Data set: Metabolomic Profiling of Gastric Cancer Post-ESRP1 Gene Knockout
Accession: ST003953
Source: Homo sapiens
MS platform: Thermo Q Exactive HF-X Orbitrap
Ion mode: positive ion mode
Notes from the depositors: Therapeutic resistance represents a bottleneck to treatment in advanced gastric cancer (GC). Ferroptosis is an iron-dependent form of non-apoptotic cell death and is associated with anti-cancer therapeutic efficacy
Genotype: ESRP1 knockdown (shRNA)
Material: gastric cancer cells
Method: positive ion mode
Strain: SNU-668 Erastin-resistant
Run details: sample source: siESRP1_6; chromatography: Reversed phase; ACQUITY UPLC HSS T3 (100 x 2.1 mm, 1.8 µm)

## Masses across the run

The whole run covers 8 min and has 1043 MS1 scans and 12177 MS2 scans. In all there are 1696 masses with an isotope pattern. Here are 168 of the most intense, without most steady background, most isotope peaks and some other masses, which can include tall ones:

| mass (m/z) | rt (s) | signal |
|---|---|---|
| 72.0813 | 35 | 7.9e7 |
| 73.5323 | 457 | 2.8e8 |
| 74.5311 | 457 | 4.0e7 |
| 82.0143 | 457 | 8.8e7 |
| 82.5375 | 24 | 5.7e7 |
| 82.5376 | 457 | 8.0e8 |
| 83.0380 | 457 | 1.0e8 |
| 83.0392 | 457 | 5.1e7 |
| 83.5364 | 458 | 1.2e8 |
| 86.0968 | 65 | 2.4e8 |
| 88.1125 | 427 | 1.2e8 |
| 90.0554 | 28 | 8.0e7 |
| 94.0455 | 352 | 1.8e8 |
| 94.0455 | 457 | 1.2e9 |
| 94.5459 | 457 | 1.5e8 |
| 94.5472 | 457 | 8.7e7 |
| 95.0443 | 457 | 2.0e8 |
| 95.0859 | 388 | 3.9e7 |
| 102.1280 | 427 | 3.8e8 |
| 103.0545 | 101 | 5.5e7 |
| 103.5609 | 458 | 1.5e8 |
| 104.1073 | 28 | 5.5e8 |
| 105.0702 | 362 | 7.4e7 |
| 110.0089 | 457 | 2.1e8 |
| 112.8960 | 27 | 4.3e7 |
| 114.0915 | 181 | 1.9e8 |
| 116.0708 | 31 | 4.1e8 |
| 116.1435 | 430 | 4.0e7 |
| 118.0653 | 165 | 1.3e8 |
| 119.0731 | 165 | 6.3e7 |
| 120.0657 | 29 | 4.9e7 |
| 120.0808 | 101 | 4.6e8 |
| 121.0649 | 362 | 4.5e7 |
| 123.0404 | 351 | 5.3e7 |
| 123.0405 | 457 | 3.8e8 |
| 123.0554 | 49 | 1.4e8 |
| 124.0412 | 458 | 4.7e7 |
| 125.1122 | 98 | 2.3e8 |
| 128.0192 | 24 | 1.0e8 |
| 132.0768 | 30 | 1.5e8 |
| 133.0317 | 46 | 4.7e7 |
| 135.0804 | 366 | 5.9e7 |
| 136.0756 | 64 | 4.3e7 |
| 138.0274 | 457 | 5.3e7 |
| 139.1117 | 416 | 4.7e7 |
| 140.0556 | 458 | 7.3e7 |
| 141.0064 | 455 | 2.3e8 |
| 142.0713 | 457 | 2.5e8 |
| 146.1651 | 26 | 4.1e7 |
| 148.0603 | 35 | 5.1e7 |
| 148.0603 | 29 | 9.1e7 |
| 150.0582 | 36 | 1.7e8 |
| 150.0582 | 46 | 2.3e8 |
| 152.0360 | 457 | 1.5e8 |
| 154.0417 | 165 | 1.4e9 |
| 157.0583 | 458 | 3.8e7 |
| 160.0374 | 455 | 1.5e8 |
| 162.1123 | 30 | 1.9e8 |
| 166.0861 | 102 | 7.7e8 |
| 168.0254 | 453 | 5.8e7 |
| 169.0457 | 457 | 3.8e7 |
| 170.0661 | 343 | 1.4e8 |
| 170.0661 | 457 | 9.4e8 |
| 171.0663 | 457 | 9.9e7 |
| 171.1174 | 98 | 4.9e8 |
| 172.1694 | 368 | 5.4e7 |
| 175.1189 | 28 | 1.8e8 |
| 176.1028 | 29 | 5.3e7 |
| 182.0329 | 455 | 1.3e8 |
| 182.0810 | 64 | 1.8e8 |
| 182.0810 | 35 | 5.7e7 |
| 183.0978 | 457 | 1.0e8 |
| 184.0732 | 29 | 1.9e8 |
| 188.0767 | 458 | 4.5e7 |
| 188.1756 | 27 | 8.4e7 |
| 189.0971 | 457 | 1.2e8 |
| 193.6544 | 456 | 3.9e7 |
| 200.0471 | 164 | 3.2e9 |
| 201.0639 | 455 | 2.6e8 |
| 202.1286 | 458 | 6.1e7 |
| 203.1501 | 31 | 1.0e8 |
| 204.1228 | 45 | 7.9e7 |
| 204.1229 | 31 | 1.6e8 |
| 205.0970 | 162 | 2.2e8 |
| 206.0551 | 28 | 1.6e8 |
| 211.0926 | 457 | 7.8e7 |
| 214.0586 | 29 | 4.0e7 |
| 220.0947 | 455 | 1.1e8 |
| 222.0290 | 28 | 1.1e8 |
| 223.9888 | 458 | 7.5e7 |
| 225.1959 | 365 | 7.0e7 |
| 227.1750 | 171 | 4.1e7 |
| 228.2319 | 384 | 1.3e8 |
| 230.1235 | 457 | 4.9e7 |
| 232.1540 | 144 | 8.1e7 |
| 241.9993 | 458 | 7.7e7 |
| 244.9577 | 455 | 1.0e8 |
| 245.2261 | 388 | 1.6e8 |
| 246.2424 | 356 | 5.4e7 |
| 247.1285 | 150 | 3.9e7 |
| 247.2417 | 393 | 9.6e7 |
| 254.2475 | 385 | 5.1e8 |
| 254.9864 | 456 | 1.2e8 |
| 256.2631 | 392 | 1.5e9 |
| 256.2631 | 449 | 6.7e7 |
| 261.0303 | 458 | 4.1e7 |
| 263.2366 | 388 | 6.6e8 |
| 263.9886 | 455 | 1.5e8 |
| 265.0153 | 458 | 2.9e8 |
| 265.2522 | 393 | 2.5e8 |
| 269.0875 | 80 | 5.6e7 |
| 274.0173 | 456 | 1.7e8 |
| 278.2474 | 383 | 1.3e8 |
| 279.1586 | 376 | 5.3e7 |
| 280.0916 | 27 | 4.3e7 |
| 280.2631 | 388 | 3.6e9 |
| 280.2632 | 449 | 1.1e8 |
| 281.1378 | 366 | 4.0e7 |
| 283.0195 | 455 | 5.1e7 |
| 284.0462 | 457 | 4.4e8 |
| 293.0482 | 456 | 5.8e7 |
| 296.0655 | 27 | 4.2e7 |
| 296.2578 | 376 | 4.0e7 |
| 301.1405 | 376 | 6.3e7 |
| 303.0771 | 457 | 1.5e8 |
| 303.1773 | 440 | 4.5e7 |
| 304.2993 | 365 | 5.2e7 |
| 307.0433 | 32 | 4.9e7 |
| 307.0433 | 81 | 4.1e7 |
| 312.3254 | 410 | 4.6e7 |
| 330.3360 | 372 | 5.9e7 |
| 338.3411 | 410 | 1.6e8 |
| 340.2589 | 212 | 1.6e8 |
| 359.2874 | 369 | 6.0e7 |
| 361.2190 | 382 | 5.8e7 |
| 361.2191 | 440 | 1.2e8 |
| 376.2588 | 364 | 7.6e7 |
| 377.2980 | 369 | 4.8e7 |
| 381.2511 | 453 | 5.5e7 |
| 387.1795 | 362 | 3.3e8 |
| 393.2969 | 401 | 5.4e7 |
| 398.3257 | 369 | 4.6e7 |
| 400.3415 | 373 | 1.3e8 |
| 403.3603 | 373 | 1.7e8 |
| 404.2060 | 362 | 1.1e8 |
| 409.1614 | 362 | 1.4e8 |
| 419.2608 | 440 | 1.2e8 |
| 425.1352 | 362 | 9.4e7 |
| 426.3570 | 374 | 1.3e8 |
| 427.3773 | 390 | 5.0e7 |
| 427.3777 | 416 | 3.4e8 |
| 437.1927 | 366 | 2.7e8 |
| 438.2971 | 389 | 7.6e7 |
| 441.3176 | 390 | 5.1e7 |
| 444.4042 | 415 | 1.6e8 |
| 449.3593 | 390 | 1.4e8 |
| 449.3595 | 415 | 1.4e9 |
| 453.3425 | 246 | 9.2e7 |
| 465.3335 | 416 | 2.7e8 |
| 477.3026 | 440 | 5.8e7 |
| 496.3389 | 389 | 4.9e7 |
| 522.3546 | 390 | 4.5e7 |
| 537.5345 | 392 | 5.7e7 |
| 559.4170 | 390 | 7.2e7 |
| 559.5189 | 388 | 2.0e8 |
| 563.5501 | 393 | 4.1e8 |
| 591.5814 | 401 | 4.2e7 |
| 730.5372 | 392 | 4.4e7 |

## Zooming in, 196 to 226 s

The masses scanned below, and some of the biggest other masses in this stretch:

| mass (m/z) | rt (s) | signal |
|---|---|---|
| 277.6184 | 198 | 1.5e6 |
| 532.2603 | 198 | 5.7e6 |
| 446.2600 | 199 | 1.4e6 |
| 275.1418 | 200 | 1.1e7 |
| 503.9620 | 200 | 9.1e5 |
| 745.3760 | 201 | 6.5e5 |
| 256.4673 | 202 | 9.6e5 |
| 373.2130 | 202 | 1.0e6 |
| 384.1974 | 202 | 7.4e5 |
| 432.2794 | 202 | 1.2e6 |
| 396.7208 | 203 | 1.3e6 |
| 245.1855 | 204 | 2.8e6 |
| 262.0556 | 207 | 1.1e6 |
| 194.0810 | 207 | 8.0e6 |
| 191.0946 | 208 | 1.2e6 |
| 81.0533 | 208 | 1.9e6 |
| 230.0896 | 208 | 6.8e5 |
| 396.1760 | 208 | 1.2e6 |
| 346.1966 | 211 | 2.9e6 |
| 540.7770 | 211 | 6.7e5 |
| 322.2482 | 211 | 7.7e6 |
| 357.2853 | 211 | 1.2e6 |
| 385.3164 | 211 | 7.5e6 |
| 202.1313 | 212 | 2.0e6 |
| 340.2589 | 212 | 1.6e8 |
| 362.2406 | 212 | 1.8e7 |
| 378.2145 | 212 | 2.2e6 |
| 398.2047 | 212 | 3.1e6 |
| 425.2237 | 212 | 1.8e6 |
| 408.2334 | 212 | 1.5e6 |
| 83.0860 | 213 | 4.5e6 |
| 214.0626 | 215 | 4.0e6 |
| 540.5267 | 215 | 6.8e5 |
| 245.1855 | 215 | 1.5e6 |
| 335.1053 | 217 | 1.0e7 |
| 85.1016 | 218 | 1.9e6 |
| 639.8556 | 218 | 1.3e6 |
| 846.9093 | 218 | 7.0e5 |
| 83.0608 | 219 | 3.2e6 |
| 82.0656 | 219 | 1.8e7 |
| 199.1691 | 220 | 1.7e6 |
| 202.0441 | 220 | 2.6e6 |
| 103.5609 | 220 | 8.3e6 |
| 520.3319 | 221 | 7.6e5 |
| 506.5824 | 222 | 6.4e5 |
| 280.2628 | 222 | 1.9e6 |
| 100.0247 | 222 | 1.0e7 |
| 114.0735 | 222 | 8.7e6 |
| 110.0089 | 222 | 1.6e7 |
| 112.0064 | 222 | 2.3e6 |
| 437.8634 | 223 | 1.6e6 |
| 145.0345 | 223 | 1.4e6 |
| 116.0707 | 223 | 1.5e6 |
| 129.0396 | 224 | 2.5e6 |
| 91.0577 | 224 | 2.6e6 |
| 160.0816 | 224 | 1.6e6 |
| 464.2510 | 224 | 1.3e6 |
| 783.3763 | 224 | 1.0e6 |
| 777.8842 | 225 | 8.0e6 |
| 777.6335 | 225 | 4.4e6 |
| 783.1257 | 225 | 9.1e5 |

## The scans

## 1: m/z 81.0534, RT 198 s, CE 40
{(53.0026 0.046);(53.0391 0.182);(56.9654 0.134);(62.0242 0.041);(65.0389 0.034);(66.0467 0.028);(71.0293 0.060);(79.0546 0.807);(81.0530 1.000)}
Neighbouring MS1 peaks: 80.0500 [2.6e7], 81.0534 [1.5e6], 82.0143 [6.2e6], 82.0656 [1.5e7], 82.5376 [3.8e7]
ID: No formula scored well. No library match. The spectrum may be mixed.

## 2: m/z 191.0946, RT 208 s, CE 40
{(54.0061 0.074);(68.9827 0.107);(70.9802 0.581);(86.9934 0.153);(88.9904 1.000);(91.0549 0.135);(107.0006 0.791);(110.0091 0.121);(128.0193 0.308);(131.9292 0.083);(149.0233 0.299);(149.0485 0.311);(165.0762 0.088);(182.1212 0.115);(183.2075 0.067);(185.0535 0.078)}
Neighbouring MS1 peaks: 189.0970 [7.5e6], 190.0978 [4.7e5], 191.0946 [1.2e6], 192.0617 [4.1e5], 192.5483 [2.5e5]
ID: Losses from the precursor: C3H6 to 149.0485. No formula scored well. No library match.

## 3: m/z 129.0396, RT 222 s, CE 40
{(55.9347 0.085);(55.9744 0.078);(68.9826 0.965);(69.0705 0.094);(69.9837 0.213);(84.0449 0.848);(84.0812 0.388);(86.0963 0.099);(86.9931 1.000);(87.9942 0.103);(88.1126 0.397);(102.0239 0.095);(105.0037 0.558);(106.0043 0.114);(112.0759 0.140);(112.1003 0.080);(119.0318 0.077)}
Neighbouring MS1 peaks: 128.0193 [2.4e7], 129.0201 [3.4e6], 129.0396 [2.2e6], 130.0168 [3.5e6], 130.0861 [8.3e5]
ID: Likely magnesium adduct ion: MgC4H9O3+. The spectrum may be mixed.

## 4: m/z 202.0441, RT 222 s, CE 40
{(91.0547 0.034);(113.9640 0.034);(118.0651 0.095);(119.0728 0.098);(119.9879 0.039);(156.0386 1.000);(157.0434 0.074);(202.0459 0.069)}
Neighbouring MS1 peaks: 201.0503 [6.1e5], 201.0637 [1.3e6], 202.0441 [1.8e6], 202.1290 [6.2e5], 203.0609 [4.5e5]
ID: The ion is C9H11ClNO2+. The selected precursor is its M+2 isotope peak.

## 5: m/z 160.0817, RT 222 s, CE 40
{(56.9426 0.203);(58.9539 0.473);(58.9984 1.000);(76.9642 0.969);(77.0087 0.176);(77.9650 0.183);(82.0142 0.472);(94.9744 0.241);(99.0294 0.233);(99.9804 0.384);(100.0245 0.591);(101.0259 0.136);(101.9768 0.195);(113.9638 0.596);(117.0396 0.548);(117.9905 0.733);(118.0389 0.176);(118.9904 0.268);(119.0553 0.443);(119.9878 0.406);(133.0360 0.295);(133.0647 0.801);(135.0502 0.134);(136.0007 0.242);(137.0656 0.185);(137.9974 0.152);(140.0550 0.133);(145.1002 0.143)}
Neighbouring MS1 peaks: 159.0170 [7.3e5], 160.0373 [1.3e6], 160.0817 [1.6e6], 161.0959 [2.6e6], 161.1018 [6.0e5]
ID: Likely magnesium adduct ion: MgC5H14NO3+. The spectrum may be mixed.

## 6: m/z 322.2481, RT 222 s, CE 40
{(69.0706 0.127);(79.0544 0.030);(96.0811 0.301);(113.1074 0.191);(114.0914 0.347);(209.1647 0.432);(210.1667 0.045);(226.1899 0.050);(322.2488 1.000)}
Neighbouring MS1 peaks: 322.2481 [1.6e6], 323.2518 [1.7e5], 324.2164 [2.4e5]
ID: Ion formula probably C18H32N3O2+.
Peaks:
  322.2488 C18H32N3O2+ precursor
  209.1647 C12H21N2O+
  114.0914 C6H12NO+
  113.1074 C6H13N2+
  96.0811 C6H10N+
  79.0544 C6H7+
  69.0706 C5H9+

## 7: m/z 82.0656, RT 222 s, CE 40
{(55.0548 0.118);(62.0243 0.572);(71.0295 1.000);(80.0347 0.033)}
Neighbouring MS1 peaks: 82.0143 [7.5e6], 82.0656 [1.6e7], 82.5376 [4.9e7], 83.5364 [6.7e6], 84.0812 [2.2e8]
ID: Low-mass fragments fit 55.0548 C4H7+. No formula scored well. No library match. The spectrum may be mixed.

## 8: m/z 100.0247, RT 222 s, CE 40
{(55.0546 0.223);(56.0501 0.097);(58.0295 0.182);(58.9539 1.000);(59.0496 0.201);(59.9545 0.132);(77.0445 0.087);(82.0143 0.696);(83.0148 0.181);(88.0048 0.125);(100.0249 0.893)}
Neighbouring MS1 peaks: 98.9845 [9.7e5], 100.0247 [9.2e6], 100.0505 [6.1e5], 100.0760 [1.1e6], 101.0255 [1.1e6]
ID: Losses from the precursor: H2O to 82.0143. No formula scored well. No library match.

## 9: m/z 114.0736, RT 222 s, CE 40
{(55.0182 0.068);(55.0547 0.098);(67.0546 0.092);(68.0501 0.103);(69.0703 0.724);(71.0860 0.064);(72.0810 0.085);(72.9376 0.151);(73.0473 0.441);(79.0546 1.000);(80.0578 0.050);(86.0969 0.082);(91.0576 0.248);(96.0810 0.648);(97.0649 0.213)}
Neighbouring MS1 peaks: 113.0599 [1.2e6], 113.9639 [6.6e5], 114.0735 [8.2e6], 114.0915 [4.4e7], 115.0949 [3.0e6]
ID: No formula scored well. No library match. The spectrum may be mixed.

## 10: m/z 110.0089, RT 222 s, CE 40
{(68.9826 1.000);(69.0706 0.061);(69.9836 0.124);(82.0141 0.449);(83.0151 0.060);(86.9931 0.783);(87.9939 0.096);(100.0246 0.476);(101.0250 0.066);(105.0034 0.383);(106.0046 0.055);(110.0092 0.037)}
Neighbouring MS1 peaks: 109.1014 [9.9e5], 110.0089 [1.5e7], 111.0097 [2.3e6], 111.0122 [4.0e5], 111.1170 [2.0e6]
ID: Likely magnesium adduct ion: MgC3H4NO2+.

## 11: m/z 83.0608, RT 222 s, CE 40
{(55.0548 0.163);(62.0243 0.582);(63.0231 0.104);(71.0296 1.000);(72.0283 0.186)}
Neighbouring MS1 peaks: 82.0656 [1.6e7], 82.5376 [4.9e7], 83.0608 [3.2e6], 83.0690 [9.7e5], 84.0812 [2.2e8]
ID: Low-mass fragments fit 55.0548 C4H7+. No formula scored well. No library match. The spectrum may be mixed.

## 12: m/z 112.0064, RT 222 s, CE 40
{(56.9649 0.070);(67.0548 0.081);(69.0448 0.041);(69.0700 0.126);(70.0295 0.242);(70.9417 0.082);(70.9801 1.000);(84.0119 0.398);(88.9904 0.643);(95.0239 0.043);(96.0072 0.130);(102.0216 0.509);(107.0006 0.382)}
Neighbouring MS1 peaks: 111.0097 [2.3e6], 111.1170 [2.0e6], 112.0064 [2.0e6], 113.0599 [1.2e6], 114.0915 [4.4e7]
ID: Likely calcium adduct ion: CaC3H6NO+.

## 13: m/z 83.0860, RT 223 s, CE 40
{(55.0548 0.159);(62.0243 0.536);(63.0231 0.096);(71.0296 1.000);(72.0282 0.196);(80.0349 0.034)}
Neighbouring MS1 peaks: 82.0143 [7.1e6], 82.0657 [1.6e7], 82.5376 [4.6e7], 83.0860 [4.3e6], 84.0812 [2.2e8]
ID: Low-mass fragments fit 55.0548 C4H7+. No formula scored well. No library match. The spectrum may be mixed.

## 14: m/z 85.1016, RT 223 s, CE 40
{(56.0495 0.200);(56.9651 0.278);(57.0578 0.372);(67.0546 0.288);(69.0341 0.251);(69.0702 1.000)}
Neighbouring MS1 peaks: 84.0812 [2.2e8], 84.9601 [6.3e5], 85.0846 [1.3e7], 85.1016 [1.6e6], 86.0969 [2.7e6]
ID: Ion formula probably C6H13+. The spectrum may be mixed.

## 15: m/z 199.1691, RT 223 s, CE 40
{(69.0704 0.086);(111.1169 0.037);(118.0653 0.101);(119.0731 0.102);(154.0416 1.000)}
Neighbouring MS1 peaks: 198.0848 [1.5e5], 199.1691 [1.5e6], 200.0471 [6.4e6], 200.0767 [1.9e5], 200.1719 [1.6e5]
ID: Ion formula probably C12H23O2+. This spectrum alone may not be enough to confirm it. Much of the strong signal is not assigned to this ion.

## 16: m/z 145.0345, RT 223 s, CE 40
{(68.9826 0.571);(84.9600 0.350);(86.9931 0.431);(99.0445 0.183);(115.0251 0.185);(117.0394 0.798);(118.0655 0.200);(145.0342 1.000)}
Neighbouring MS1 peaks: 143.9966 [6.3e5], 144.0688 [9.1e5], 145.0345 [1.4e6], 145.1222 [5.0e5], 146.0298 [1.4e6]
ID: Likely magnesium adduct ion: MgC4H9O4+.

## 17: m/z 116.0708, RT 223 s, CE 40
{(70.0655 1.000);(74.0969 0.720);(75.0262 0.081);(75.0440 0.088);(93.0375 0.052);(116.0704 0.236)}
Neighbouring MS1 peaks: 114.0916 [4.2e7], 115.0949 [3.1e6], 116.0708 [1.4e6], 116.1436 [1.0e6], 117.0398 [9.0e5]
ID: Likely formula C5H9NO2 ([M+H]+, ion C5H10NO2+).
Peaks:
  116.0704 C5H10NO2+ precursor
  75.0440 C3H7O2+
  70.0655 C4H8N+
Ranked candidates for C5H9NO2 [M+H]+:
  Proline, O=C(O)C1CCCN1 (0.44)
  none of these (0.56)

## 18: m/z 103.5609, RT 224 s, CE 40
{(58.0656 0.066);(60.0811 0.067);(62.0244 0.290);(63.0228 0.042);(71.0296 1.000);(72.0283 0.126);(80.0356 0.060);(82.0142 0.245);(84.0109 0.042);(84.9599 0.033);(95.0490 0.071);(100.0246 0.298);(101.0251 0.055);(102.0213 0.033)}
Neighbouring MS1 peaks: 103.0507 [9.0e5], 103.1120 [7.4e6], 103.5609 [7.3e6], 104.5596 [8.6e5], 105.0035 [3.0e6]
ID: No formula scored well. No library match. The spectrum may be mixed.

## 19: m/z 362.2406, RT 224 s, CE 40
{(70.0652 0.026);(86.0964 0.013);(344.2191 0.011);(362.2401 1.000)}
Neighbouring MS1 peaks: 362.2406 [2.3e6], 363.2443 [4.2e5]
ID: [M+Na]+ of C18H33N3O3, probably O=C1CCCCCNC(=O)CCCCCNC(=O)CCCCCN1. Another ion of the same compound would help confirm this.
Peaks:
  362.2401 C18H33N3NaO3+ precursor
  86.0964 C5H12N+
  70.0652 C4H8N+

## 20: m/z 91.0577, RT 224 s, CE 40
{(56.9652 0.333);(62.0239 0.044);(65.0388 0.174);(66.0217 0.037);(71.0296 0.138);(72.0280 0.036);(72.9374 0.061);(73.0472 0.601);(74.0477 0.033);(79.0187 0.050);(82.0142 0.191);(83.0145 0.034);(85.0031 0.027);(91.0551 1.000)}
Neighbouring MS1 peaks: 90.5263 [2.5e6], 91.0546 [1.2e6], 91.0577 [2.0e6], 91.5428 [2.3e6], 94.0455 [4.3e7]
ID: Reads as siloxane background ion. This scan alone may not settle the call. The spectrum may be mixed.

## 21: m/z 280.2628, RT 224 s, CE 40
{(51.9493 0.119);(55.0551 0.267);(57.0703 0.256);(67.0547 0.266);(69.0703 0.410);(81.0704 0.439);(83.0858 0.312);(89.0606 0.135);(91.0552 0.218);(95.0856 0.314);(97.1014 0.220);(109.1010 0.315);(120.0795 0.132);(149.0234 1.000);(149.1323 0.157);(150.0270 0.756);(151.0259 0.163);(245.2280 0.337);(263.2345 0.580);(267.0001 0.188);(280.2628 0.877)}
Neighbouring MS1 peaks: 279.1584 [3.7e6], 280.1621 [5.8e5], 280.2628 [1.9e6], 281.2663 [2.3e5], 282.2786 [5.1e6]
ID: Ion formula probably C18H34NO+. This scan alone may not settle the call.

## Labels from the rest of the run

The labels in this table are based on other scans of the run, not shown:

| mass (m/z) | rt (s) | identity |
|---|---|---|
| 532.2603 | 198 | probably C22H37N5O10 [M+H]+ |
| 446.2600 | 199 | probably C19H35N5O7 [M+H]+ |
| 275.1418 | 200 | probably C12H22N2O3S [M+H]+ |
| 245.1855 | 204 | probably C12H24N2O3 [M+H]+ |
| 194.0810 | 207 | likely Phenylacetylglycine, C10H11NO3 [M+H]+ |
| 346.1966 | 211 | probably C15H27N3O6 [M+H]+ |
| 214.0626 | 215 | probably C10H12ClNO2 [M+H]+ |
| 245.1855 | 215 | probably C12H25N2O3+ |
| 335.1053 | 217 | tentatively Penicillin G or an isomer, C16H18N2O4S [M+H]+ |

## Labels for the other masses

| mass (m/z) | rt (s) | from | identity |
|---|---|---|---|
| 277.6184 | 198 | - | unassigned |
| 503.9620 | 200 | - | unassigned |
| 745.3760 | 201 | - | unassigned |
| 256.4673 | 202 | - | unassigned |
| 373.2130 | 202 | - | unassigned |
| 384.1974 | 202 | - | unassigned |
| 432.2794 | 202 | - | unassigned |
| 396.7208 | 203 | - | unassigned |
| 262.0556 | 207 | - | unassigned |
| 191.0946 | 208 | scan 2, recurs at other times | unassigned (perhaps background, or a peak's tail) |
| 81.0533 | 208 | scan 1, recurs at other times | unassigned (perhaps background, or a peak's tail) |
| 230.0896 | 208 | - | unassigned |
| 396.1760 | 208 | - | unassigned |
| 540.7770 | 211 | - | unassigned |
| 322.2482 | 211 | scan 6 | tentatively C18H32N3O2+ |
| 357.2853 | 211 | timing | probably [M+NH4]+ of the molecule that gives 362.2406 (likely O=C1CCCCCNC(=O)CCCCCNC(=O)CCCCCN1), usually a lab contaminant |
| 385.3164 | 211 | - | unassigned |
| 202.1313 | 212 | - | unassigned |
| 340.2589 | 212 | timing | probably [M+H]+ of the molecule that gives 362.2406 (likely O=C1CCCCCNC(=O)CCCCCNC(=O)CCCCCN1), usually a lab contaminant |
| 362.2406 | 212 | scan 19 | likely O=C1CCCCCNC(=O)CCCCCNC(=O)CCCCCN1, C18H33N3O3 [M+Na]+, usually a lab contaminant |
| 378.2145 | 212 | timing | probably [M+K]+ of the molecule that gives 362.2406 (likely O=C1CCCCCNC(=O)CCCCCNC(=O)CCCCCN1), usually a lab contaminant |
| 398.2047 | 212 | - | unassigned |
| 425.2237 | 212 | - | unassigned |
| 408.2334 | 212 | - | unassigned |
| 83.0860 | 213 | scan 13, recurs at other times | unassigned (perhaps background, or a peak's tail) |
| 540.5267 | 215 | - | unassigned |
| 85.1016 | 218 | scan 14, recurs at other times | tentatively C6H13+ (the spectrum may be mixed) (perhaps background, or a peak's tail) |
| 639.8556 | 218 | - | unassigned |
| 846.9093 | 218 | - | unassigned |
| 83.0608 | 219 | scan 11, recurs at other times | unassigned (perhaps background, or a peak's tail) |
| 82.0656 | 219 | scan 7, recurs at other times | unassigned (perhaps background, or a peak's tail) |
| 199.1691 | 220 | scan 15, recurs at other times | tentatively C12H23O2+ (the spectrum may be mixed) (perhaps background, or a peak's tail) |
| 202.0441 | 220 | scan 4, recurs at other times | perhaps an isotope peak of C9H11ClNO2+ (perhaps background, or a peak's tail) |
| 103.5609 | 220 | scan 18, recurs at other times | unassigned (perhaps background, or a peak's tail) |
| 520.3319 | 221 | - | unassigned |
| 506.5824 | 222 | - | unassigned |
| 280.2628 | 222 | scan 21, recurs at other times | tentatively C18H34NO+ (perhaps background, or a peak's tail) |
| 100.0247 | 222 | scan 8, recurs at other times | unassigned (perhaps background, or a peak's tail) |
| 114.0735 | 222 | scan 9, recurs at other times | unassigned (perhaps background, or a peak's tail) |
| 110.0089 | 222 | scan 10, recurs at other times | probably a magnesium adduct ion (perhaps background, or a peak's tail) |
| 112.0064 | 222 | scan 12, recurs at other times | probably a calcium adduct ion (perhaps background, or a peak's tail) |
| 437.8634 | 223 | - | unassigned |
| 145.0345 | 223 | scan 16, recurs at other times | probably a magnesium adduct ion (perhaps background, or a peak's tail) |
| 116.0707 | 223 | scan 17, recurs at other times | probably C5H9NO2 [M+H]+ (perhaps background, or a peak's tail) |
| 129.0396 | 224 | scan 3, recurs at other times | probably a magnesium adduct ion (perhaps background, or a peak's tail) |
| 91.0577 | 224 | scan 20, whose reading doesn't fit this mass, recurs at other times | unassigned (perhaps background, or a peak's tail) |
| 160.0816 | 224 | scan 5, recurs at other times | probably a magnesium adduct ion (perhaps background, or a peak's tail) |
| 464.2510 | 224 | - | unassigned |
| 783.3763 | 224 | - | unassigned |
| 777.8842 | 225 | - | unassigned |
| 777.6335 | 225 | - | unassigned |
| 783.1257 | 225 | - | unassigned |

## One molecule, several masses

- At 212 s, 4 masses probably come from one molecule, likely O=C1CCCCCNC(=O)CCCCCNC(=O)CCCCCN1 (C18H33N3O3), usually a lab contaminant: 362.2406 [M+Na]+, 340.2589 [M+H]+, 357.2853 [M+NH4]+ and 378.2145 [M+K]+.